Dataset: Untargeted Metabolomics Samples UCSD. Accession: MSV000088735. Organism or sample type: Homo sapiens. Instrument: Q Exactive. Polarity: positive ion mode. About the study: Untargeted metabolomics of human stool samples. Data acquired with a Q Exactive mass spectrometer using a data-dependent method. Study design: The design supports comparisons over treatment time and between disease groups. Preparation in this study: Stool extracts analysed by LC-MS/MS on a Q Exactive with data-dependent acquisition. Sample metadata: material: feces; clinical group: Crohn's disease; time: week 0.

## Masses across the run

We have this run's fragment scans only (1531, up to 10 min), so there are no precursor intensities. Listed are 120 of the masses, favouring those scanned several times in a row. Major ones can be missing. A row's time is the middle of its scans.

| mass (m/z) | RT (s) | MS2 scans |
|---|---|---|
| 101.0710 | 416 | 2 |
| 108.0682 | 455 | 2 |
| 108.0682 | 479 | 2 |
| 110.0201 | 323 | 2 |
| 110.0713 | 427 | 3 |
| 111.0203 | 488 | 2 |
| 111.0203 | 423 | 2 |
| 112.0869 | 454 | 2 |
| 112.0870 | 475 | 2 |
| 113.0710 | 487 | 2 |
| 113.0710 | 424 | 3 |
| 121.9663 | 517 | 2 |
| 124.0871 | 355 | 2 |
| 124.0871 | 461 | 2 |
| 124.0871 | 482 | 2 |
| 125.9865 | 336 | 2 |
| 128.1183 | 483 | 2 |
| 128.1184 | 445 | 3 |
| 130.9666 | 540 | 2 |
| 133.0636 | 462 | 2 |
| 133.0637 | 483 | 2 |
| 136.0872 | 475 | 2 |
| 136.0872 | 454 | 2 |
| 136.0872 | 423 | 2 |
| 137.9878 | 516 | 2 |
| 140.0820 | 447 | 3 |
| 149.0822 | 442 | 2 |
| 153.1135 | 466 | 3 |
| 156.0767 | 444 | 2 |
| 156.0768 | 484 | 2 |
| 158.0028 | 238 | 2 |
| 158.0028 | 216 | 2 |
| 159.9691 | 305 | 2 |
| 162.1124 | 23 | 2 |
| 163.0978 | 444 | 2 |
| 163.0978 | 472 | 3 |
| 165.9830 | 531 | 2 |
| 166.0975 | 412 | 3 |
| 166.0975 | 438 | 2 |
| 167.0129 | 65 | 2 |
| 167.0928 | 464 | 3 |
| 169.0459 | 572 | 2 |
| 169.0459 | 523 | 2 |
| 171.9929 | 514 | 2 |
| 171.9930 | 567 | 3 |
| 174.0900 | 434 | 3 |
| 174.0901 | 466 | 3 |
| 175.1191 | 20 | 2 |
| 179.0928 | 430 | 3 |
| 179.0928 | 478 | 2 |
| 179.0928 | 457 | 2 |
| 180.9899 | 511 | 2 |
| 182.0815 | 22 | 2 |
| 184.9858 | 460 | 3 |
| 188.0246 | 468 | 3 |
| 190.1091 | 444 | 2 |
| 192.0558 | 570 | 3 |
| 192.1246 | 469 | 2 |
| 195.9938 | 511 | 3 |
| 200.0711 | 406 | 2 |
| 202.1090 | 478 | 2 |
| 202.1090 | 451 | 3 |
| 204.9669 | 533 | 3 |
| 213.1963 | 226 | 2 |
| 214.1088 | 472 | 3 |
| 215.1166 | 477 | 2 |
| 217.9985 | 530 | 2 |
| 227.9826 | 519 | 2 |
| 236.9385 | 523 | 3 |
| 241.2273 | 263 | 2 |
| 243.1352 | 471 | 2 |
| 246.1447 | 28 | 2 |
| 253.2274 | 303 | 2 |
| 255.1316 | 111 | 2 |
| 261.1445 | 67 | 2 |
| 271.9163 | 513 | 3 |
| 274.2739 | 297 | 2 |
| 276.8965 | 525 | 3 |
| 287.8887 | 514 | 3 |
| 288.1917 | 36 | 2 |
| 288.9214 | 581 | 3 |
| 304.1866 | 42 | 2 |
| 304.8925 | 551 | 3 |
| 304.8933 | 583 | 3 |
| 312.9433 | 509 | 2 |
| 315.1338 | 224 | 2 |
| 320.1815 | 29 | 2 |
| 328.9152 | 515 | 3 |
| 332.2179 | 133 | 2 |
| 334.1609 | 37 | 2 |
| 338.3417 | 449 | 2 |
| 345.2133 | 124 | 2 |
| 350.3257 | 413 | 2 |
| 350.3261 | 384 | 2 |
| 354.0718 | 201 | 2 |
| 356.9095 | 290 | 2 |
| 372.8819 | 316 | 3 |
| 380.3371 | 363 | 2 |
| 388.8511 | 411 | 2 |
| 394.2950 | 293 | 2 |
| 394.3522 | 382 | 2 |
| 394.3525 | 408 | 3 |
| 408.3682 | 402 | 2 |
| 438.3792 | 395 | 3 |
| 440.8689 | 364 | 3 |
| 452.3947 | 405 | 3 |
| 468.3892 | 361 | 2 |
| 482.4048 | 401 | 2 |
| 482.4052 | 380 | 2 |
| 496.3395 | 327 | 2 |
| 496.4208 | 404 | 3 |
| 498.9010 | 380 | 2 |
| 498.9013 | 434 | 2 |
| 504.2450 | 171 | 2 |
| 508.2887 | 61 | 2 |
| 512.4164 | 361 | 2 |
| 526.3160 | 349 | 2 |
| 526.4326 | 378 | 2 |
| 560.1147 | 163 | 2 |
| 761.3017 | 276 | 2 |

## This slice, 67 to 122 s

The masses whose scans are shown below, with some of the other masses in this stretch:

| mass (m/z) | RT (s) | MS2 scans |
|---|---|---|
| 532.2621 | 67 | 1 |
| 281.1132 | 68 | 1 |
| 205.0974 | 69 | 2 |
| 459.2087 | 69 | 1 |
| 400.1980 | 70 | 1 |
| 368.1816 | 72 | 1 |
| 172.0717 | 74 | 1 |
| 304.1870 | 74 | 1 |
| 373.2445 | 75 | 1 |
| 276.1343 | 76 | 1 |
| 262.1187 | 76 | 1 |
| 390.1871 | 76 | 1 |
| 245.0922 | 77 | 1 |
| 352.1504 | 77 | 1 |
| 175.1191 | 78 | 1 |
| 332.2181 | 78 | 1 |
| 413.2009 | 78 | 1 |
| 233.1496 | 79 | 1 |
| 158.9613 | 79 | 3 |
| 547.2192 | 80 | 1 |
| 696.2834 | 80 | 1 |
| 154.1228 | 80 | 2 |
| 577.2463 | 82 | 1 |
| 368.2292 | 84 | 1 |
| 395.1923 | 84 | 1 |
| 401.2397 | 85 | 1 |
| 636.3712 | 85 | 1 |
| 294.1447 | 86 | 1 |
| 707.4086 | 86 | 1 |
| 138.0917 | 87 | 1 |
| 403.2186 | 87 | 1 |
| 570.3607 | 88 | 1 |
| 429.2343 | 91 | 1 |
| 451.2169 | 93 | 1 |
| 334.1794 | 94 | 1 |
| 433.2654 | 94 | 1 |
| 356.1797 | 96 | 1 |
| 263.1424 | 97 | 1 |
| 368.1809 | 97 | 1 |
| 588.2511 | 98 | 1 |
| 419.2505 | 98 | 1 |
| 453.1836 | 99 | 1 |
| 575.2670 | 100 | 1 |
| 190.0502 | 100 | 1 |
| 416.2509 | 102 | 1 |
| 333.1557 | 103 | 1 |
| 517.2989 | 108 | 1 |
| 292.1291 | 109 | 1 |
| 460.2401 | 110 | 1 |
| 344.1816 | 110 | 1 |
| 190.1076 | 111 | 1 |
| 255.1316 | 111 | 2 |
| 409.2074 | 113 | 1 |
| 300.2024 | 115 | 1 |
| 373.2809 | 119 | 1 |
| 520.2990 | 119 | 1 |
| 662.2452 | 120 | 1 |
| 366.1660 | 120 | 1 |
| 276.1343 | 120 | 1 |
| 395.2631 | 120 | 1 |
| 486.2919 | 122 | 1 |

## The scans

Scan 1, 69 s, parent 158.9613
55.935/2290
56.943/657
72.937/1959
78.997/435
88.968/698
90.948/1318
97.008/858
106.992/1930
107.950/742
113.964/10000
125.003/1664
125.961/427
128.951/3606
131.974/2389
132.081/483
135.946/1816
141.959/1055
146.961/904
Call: Reads as salt cluster ion. Confidence 0.80.

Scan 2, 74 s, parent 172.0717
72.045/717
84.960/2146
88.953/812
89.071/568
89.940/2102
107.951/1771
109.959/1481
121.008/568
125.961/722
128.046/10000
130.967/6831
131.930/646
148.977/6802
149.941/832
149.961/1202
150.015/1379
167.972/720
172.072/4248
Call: Likely Metronidazole, Cc1ncc([N+](=O)[O-])n1CCO (C6H9N3O3, [M+H]+). Some main peaks are unassigned, so the spectrum may be mixed.

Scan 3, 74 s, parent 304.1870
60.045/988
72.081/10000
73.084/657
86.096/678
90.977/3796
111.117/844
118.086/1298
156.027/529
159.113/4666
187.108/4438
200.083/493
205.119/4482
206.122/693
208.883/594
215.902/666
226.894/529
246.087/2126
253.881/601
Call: Tentatively Val-Ser-Val, CC(C)C(N)C(=O)NC(CO)C(=O)NC(C(=O)O)C(C)C or a related isomer (C13H25N3O5, [M+H]+). Confidence 0.50.
Peak formulas, by exact mass: 60.045 C2H6NO+ | 72.081 C4H10N+ | 86.096 C5H12N+ | 111.117 C8H15+ | 118.086 C5H12NO2+ | 159.113 C7H15N2O2+ | 187.108 C8H15N2O3+ | 205.119 C8H17N2O4+
Structure candidates for C13H25N3O5 [M+H]+, most likely first: Val-Ser-Val, CC(C)C(N)C(=O)NC(CO)C(=O)NC(C(=O)O)C(C)C: 0.38 | other: 0.62

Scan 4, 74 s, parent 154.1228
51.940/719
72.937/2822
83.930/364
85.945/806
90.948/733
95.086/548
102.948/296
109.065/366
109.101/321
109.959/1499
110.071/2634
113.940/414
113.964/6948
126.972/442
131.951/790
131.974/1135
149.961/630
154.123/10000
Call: Reads as inorganic or metal-containing ion. Confidence 0.80.

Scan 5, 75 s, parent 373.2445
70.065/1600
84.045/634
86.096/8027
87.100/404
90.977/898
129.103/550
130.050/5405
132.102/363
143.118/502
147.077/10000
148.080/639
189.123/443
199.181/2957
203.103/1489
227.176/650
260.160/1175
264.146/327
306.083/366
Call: Tentatively Ile-Ile-Gln, CCC(C)C(N)C(=O)NC(C(=O)NC(CCC(N)=O)C(=O)O)C(C)CC or a related isomer (C17H32N4O5, [M+H]+). Confidence 0.52.
Peak formulas, by exact mass: 70.065 C4H8N+ | 84.045 C4H6NO+ | 86.096 C5H12N+ | 129.103 C6H13N2O+ | 130.050 C5H8NO3+ | 143.118 C7H15N2O+ | 147.077 C5H11N2O3+ | 189.123 C8H17N2O3+ | 199.181 C11H23N2O+ | 203.103 C8H15N2O4+ | 227.176 C12H23N2O2+ | 260.160 C11H22N3O4+
Structure candidates for C17H32N4O5 [M+H]+, most likely first: Ile-Ile-Gln, CCC(C)C(N)C(=O)NC(C(=O)NC(CCC(N)=O)C(=O)O)C(C)CC: 0.12 | Ile-Leu-Gln, CCC(C)C(N)C(=O)NC(CC(C)C)C(=O)NC(CCC(N)=O)C(=O)O: 0.04 | Leu-Leu-Gln, CC(C)CC(N)C(=O)NC(CC(C)C)C(=O)NC(CCC(N)=O)C(=O)O: 0.03 | other: 0.81

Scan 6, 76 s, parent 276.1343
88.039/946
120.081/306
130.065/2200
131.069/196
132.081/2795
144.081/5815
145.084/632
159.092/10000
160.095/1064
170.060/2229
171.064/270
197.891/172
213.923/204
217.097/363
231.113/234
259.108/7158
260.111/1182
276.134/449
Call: [M+H]+ of C14H17N3O3; probably tryptophylalanine, CC(NC(=O)C(N)Cc1c[nH]c2ccccc12)C(=O)O or a near isomer. Confidence 0.75. Likely class: Carboxylic acids and derivatives.
Peak formulas, by exact mass: 88.039 C3H6NO2+ | 130.065 C9H8N+ | 132.081 C9H10N+ | 144.081 C10H10N+ | 159.092 C10H11N2+ | 170.060 C11H8NO+ | 259.108 C14H15N2O3+ | 276.134 precursor

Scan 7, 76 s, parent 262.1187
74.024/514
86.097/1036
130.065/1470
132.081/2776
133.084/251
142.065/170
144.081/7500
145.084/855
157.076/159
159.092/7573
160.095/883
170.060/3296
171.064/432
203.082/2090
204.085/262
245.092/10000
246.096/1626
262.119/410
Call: Putatively Trp-gly (C13H15N3O3, [M+H]+): NC(Cc1c[nH]c2ccccc12)C(=O)NCC(=O)O. Belongs to Carboxylic acids and derivatives.
Peak formulas, by exact mass: 74.024 C2H4NO2+ | 130.065 C9H8N+ indolylmethyl (quinolinium) | 132.081 C9H10N+ | 142.065 C10H8N+ | 144.081 C10H10N+ | 159.092 C10H11N2+ tryptophan immonium | 170.060 C11H8NO+ | 203.082 C11H11N2O2+ | 245.092 C13H13N2O3+ | 262.119 precursor

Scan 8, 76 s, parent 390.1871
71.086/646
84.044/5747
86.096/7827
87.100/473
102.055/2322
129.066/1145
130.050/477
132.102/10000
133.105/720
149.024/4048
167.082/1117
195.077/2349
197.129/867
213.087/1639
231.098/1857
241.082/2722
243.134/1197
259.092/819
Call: Tentatively Glu-Glu-Leu, CC(C)CC(NC(=O)C(CCC(=O)O)NC(=O)C(N)CCC(=O)O)C(=O)O or a related isomer (C16H27N3O8, [M+H]+). Confidence 0.52. Likely class: Polypeptides.
Peak formulas, by exact mass: 71.086 C5H11+ | 84.044 C4H6NO+ | 86.096 C5H12N+ | 102.055 C4H8NO2+ | 129.066 C5H9N2O2+ | 130.050 C5H8NO3+ | 132.102 C6H14NO2+ | 149.024 C8H5O3+ | 167.082 C8H11N2O2+ | 195.077 C9H11N2O3+ | 197.129 C10H17N2O2+ | 213.087 C9H13N2O4+ | 231.098 C9H15N2O5+ | 241.082 C10H13N2O5+ | 243.134 C11H19N2O4+ | 259.092 C10H15N2O6+
Structure candidates for C16H27N3O8 [M+H]+, most likely first: Glu-Glu-Leu, CC(C)CC(NC(=O)C(CCC(=O)O)NC(=O)C(N)CCC(=O)O)C(=O)O: 0.34 | Glu-Glu-Ile, CCC(C)C(NC(=O)C(CCC(=O)O)NC(=O)C(N)CCC(=O)O)C(=O)O: 0.10 | other: 0.56

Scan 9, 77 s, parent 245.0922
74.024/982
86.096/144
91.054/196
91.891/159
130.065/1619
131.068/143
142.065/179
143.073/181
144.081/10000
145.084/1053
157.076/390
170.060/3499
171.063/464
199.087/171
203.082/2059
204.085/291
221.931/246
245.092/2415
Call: Comes out with scan 7, and the two masses fit one molecule, C13H15N3O3, as [M+H]+ there and [M+H-NH3]+ here. So this ion is probably C13H13N2O3+.
Peak formulas, by exact mass: 74.024 C2H4NO2+ | 130.065 C9H8N+ | 144.081 C10H10N+ | 170.060 C11H8NO+ | 203.082 C11H11N2O2+ | 245.092 precursor

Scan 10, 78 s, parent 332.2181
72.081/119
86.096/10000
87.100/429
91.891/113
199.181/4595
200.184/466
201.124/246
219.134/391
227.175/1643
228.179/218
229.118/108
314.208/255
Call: C15H30N3O5+; most likely C15H29N3O5 as [M+H]+. No structure assigned. Confidence 1.00. Likely class: Polypeptides.
Peak formulas, by exact mass: 86.096 C5H12N+ | 199.181 C11H23N2O+ | 227.175 C12H23N2O2+

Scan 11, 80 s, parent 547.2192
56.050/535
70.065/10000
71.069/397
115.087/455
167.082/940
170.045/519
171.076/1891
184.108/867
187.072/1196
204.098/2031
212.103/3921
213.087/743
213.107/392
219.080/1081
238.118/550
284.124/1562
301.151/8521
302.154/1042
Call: C21H35N6O9S+; most likely C21H34N6O9S as [M+H]+. No structure assigned. Confidence 0.92. Likely class: Polypeptides.
Peak formulas, by exact mass: 56.050 C3H6N+ | 70.065 C4H8N+ | 115.087 C5H11N2O+ | 167.082 C8H11N2O2+ | 170.045 C7H8NO4+ | 171.076 C7H11N2O3+ | 184.108 C8H14N3O2+ | 187.072 C7H11N2O4+ | 204.098 C7H14N3O4+ | 212.103 C9H14N3O3+ | 213.087 C9H13N2O4+ | 238.118 C11H16N3O3+ | 284.124 C12H18N3O5+ | 301.151 C12H21N4O5+
Structure candidates for C21H34N6O9S [M+H]+, most likely first: CSCCC(NC(=O)C(N)CC(=O)O)C(=O)N1CCCC1C(=O)NC(CC(N)=O)C(=O)NC(C)C(=O)O (in silico): 0.14 | CSCCC(N)C(=O)NC(CC(=O)O)C(=O)N1CCCC1C(=O)NC(CC(N)=O)C(=O)NC(C)C(=O)O (in silico): 0.03 | other: 0.83

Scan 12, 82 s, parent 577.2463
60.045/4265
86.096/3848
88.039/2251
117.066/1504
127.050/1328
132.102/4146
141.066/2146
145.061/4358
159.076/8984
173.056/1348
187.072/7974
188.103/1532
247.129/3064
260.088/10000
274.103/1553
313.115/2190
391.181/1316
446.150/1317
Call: C22H37N6O12+; most likely C22H36N6O12 as [M+H]+. No structure assigned. Confidence 0.97. Likely class: Carboxylic acids and derivatives.
Peak formulas, by exact mass: 60.045 C2H6NO+ | 86.096 C5H12N+ | 88.039 C3H6NO2+ | 117.066 C4H9N2O2+ | 127.050 C5H7N2O2+ | 132.102 C6H14NO2+ | 141.066 C6H9N2O2+ | 145.061 C5H9N2O3+ | 159.076 C6H11N2O3+ | 173.056 C6H9N2O4+ | 187.072 C7H11N2O4+ | 188.103 C7H14N3O3+ | 247.129 C10H19N2O5+ | 260.088 C9H14N3O6+ | 274.103 C10H16N3O6+ | 313.115 C12H17N4O6+ | 391.181 C14H31O12+

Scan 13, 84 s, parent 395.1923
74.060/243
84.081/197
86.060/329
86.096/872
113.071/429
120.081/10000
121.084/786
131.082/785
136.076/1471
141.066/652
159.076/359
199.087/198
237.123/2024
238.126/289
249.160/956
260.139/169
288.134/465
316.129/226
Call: C18H27N4O6+; most likely C18H26N4O6 as [M+H]+. No structure assigned. Confidence 0.96. Likely class: Polypeptides.
Peak formulas, by exact mass: 86.096 C5H12N+ | 113.071 C5H9N2O+ | 120.081 C8H10N+ | 131.082 C5H11N2O2+ | 136.076 C8H10NO+ | 141.066 C6H9N2O2+ | 237.123 C12H17N2O3+ | 249.160 C14H21N2O2+ | 288.134 C15H18N3O3+
Structure candidates for C18H26N4O6 [M+H]+, most likely first: CC(NC(=O)C(Cc1ccccc1)NC(=O)C(NC(=O)CN)C(C)O)C(=O)O (in silico): 0.20 | other: 0.80

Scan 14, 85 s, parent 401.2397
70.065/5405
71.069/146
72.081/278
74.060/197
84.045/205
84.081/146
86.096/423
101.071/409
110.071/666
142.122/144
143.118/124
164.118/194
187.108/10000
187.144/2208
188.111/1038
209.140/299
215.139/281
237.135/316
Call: C18H33N4O6+; most likely C18H32N4O6 as [M+H]+. No structure assigned. Confidence 1.00. Likely class: Polypeptides.
Peak formulas, by exact mass: 70.065 C4H8N+ | 86.096 C5H12N+ | 101.071 C4H9N2O+ | 110.071 C5H8N3+ | 187.108 C8H15N2O3+ | 187.144 C9H19N2O2+
Structure candidates for C18H32N4O6 [M+H]+, most likely first: CCC(C)C(NC(=O)C(N)C(C)O)C(=O)N1CCCC1C(=O)NC(C)C(=O)O (in silico): 0.08 | CC(C)CC(NC(=O)C(N)C(C)O)C(=O)N1CCCC1C(=O)NC(C)C(=O)O (in silico): 0.06 | other: 0.86

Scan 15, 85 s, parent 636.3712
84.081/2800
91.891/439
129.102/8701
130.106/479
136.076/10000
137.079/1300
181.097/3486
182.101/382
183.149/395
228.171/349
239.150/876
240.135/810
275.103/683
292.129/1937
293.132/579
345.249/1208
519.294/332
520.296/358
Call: C30H50N7O8+; most likely C30H49N7O8 as [M+H]+. No structure assigned. Confidence 0.99. Likely class: Carboxylic acids and derivatives.
Peak formulas, by exact mass: 84.081 C5H10N+ | 129.102 C6H13N2O+ | 136.076 C8H10NO+ | 181.097 C9H13N2O2+ | 239.150 C11H19N4O2+ | 240.135 C11H18N3O3+ | 275.103 C14H15N2O4+ | 292.129 C14H18N3O4+ | 345.249 C16H33N4O4+
Structure candidates for C30H49N7O8 [M+H]+, most likely first: CC(C)C(NC(=O)C(NC(=O)C(CCCCN)NC(=O)C(CCC(N)=O)NC(=O)C(N)Cc1ccc(O)cc1)C(C)C)C(=O)O (in silico): 0.22 | other: 0.78

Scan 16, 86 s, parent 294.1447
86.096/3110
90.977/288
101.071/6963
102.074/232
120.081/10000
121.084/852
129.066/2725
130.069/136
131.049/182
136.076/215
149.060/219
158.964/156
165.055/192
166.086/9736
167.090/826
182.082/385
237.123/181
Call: C14H20N3O4+; most likely C14H19N3O4 as [M+H]+. No structure assigned. Confidence 1.00. Likely class: Carboxylic acids and derivatives.
Peak formulas, by exact mass: 86.096 C5H12N+ | 101.071 C4H9N2O+ | 120.081 C8H10N+ | 129.066 C5H9N2O2+ | 166.086 C9H12NO2+

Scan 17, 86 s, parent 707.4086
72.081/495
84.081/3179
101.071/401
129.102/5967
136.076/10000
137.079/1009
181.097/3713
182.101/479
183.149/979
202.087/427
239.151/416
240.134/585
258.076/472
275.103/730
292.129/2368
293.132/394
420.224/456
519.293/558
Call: C33H55N8O9+; most likely C33H54N8O9 as [M+H]+. No structure assigned. Confidence 0.96. Likely class: Carboxylic acids and derivatives.
Peak formulas, by exact mass: 72.081 C4H10N+ | 84.081 C5H10N+ | 101.071 C4H9N2O+ | 129.102 C6H13N2O+ | 136.076 C8H10NO+ | 181.097 C9H13N2O2+ | 183.149 C10H19N2O+ | 202.087 C12H12NO2+ | 239.151 C11H19N4O2+ | 240.134 C11H18N3O3+ | 258.076 C14H12NO4+ | 275.103 C14H15N2O4+ | 292.129 C14H18N3O4+ | 519.293 C25H39N6O6+
Structure candidates for C33H54N8O9 [M+H]+, most likely first: CC(NC(=O)C(NC(=O)C(NC(=O)C(CCCCN)NC(=O)C(CCC(N)=O)NC(=O)C(N)Cc1ccc(O)cc1)C(C)C)C(C)C)C(=O)O (in silico): 0.19 | other: 0.81

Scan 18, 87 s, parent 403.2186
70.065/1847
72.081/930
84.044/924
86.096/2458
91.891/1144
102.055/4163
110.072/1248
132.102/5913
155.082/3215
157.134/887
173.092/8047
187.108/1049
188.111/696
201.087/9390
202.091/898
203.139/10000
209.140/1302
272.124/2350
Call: C17H31N4O7+; most likely C17H30N4O7 as [M+H]+. No structure assigned. Confidence 0.97. Likely class: Polypeptides.
Peak formulas, by exact mass: 70.065 C4H8N+ | 72.081 C4H10N+ | 84.044 C4H6NO+ | 86.096 C5H12N+ | 102.055 C4H8NO2+ | 110.072 C5H8N3+ | 132.102 C6H14NO2+ | 155.082 C7H11N2O2+ | 157.134 C8H17N2O+ | 173.092 C7H13N2O3+ | 187.108 C8H15N2O3+ | 201.087 C8H13N2O4+ | 203.139 C9H19N2O3+ | 209.140 C10H17N4O+ | 272.124 C11H18N3O5+

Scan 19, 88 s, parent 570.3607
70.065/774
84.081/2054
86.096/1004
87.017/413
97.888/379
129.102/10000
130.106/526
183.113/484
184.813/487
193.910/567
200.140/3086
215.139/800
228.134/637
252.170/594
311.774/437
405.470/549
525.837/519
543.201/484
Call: Low-mass fragments fit 129.102 C6H13N2O+, 86.096 C5H12N+, 84.081 C5H10N+, 70.065 C4H8N+.

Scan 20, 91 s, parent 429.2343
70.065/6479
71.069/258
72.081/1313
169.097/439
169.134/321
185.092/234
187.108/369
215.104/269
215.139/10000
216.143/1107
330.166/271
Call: C19H33N4O7+; most likely C19H32N4O7 as [M+H]+. No structure assigned. Confidence 1.00. Likely class: Polypeptides.
Peak formulas, by exact mass: 70.065 C4H8N+ | 72.081 C4H10N+ | 169.097 C8H13N2O2+ | 215.139 C10H19N2O3+
Structure candidates for C19H32N4O7 [M+H]+, most likely first: CC(C)C(N)C(=O)NC(CC(=O)O)C(=O)N1CCCC1C(=O)NC(C(=O)O)C(C)C (in silico): 0.22 | other: 0.78

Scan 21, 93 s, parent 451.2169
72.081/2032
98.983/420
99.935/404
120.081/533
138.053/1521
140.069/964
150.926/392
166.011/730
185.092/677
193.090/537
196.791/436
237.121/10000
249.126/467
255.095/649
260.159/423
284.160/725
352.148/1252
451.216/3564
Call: Elutes with scan 20, and the two masses fit one molecule, C19H32N4O7, as [M+H]+ there and [M+Na]+ here. That would make the ion C19H32N4NaO7+.
Peak formulas, by exact mass: 72.081 C4H10N+ | 120.081 C8H10N+ | 138.053 C5H9NNaO2+ | 140.069 C5H11NNaO2+ | 166.011 C5H5NNaO4+ | 185.092 C8H13N2O3+ | 237.121 C10H18N2NaO3+ | 255.095 C9H16N2NaO5+ | 260.159 C9H23N3NaO4+ | 284.160 C13H22N3O4+ | 352.148 C14H23N3NaO6+ | 451.216 precursor
Structure candidates for C19H32N4O7 [M+Na]+, most likely first: CC(C)C(N)C(=O)NC(CC(=O)O)C(=O)N1CCCC1C(=O)NC(C(=O)O)C(C)C (in silico): 0.14 | other: 0.86

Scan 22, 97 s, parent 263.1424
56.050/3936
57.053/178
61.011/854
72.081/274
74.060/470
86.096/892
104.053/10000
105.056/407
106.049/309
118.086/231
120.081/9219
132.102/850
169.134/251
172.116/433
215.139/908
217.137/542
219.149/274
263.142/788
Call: C11H23N2O3S+; most likely C11H22N2O3S as [M+H]+. No structure assigned. Confidence 0.99. Likely class: Carboxylic acids and derivatives.
Peak formulas, by exact mass: 56.050 C3H6N+ | 61.011 C2H5S+ | 74.060 C3H8NO+ | 86.096 C5H12N+ | 104.053 C4H10NS+ | 120.081 C8H10N+ | 132.102 C6H14NO2+ | 172.116 C9H18NS+ | 215.139 C10H19N2O3+ | 217.137 C10H21N2OS+ | 263.142 precursor

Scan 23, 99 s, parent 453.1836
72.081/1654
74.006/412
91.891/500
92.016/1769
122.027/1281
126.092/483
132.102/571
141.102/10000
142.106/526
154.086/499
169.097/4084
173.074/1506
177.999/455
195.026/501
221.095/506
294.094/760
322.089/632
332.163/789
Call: Low-mass fragments fit 169.097 C8H13N2O2+, 141.102 C7H13N2O+, 132.102 C6H14NO2+, 72.081 C4H10N+.

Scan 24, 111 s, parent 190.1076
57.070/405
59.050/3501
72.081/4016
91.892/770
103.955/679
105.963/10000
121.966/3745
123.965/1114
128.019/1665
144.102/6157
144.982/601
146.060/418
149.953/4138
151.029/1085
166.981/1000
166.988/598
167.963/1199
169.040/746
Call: Best ion formula, uncertain: C8H16NO4+. Some main peaks are unassigned, so the spectrum may be mixed.

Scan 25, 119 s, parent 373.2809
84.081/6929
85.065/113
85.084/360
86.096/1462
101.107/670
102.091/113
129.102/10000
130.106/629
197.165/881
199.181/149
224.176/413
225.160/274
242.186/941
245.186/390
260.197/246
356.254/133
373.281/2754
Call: Tentatively Leu-Lys-Leu, CC(C)CC(N)C(=O)NC(CCCCN)C(=O)NC(CC(C)C)C(=O)O or a related isomer (C18H36N4O4, [M+H]+). Confidence 0.52. Likely class: Polypeptides.
Peak formulas, by exact mass: 84.081 C5H10N+ | 86.096 C5H12N+ | 101.107 C5H13N2+ | 129.102 C6H13N2O+ | 197.165 C11H21N2O+ | 224.176 C12H22N3O+ | 242.186 C12H24N3O2+ | 373.281 precursor

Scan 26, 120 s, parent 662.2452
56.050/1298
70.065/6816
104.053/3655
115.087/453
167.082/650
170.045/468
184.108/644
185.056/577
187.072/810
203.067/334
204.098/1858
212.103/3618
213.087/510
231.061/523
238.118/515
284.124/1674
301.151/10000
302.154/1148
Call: Low-mass fragments fit 167.082 C8H11N2O2+, 70.065 C4H8N+, 56.050 C3H6N+.

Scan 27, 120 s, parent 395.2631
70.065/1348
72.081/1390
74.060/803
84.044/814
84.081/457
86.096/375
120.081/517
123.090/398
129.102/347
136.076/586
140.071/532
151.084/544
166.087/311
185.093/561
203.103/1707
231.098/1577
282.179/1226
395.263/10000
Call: Elutes with scan 25, and together they fit one molecule, C18H36N4O4, as [M+H]+ there and [M+Na]+ here. The ion is then C18H36N4NaO4+.
Peak formulas, by exact mass: 70.065 C4H8N+ | 72.081 C4H10N+ | 74.060 C3H8NO+ | 84.044 C4H6NO+ | 84.081 C5H10N+ | 86.096 C5H12N+ | 120.081 C8H10N+ | 123.090 C5H12N2Na+ | 129.102 C6H13N2O+ | 136.076 C8H10NO+ | 140.071 C7H10NO2+ | 151.084 C6H12N2NaO+ | 166.087 C9H12NO2+ | 185.093 C8H13N2O3+ | 203.103 C8H15N2O4+ | 282.179 C12H25N3NaO3+ | 395.263 precursor

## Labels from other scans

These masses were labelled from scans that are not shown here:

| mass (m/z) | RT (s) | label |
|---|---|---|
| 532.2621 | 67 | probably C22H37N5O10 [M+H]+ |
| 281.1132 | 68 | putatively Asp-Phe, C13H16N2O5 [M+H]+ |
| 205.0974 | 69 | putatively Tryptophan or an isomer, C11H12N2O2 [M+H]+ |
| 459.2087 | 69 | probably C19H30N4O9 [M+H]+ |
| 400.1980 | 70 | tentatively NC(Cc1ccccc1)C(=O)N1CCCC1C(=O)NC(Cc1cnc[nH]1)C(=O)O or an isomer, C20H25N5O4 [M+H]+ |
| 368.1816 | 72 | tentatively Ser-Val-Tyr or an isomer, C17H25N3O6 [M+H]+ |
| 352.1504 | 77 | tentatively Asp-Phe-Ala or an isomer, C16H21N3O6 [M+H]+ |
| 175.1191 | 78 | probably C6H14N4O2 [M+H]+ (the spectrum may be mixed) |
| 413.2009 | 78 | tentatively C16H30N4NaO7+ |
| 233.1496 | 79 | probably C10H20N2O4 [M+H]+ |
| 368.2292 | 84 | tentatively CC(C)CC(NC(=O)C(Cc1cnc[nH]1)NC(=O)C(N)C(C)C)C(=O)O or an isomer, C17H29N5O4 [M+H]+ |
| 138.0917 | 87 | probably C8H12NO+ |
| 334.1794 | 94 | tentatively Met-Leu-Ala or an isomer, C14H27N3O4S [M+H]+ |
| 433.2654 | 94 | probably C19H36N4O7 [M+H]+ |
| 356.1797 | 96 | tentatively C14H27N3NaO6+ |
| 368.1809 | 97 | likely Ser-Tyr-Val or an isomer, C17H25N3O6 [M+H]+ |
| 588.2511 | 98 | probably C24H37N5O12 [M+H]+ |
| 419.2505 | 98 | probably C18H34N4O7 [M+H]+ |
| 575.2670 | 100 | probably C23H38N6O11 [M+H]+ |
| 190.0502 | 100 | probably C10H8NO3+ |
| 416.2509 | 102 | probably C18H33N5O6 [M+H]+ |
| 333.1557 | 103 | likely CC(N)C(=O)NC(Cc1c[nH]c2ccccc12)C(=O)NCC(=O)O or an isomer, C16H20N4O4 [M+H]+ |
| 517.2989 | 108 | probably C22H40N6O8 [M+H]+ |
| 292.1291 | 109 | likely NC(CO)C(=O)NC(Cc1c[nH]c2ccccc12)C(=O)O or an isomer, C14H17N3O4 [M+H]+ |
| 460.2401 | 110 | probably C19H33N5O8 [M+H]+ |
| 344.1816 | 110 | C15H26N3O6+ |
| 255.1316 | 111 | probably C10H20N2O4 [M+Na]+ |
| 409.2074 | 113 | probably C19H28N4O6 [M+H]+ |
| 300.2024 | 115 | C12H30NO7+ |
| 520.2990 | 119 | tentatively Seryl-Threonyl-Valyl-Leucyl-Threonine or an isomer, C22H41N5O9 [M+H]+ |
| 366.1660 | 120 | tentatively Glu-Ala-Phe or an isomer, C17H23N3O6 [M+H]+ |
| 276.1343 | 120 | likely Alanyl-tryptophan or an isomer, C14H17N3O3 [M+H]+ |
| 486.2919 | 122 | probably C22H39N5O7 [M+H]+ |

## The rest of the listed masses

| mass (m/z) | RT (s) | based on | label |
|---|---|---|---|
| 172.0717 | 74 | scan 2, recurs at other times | likely Metronidazole, C6H9N3O3 [M+H]+ (the spectrum may be mixed) (perhaps background, or a peak's tail) |
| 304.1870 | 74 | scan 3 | tentatively Val-Ser-Val or an isomer, C13H25N3O5 [M+H]+ |
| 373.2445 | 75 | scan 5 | tentatively Ile-Ile-Gln or an isomer, C17H32N4O5 [M+H]+ |
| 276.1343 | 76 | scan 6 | likely tryptophylalanine or an isomer, C14H17N3O3 [M+H]+ |
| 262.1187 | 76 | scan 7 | putatively Trp-gly, C13H15N3O3 [M+H]+ |
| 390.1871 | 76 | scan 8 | tentatively Glu-Glu-Leu or an isomer, C16H27N3O8 [M+H]+ |
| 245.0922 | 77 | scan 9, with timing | probably [M+H-NH3]+ of the molecule that gives 262.1187 (putatively Trp-gly) |
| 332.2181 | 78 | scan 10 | probably C15H29N3O5 [M+H]+ |
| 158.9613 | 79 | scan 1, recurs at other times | probably a salt cluster ion (perhaps background, or a peak's tail) |
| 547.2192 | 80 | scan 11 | probably C21H34N6O9S [M+H]+ |
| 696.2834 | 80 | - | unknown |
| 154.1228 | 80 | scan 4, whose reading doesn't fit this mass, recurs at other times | unknown (perhaps background, or a peak's tail) |
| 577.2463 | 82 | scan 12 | probably C22H36N6O12 [M+H]+ |
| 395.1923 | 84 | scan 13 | probably C18H26N4O6 [M+H]+ |
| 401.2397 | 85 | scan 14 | probably C18H32N4O6 [M+H]+ |
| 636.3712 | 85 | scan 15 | probably C30H49N7O8 [M+H]+ |
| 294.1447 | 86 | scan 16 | probably C14H19N3O4 [M+H]+ |
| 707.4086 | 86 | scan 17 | probably C33H54N8O9 [M+H]+ |
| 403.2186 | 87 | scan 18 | probably C17H30N4O7 [M+H]+ |
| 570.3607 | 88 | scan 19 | unknown |
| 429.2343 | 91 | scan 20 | probably C19H32N4O7 [M+H]+ |
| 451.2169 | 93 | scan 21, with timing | probably [M+Na]+ of the molecule that gives 429.2343 (C19H32N4O7) |
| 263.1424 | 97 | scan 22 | probably C11H22N2O3S [M+H]+ |
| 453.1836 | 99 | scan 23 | unknown |
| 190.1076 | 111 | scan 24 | tentatively C8H16NO4+ (the spectrum may be mixed) |
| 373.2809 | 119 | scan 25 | tentatively Leu-Lys-Leu or an isomer, C18H36N4O4 [M+H]+ |
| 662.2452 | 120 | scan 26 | unknown |
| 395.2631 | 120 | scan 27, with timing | probably [M+Na]+ of the molecule that gives 373.2809 (tentatively Leu-Lys-Leu or an isomer) |

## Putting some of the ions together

- At 76 s, 2 masses probably come from one molecule, putatively Trp-gly (C13H15N3O3): 262.1187 [M+H]+ and 245.0922 [M+H-NH3]+.
- At 91 s, 2 masses probably come from one molecule, C19H32N4O7: 429.2343 [M+H]+ and 451.2169 [M+Na]+.
- At 119 s, 2 masses probably come from one molecule, tentatively Leu-Lys-Leu or an isomer (C18H36N4O4): 373.2809 [M+H]+ and 395.2631 [M+Na]+.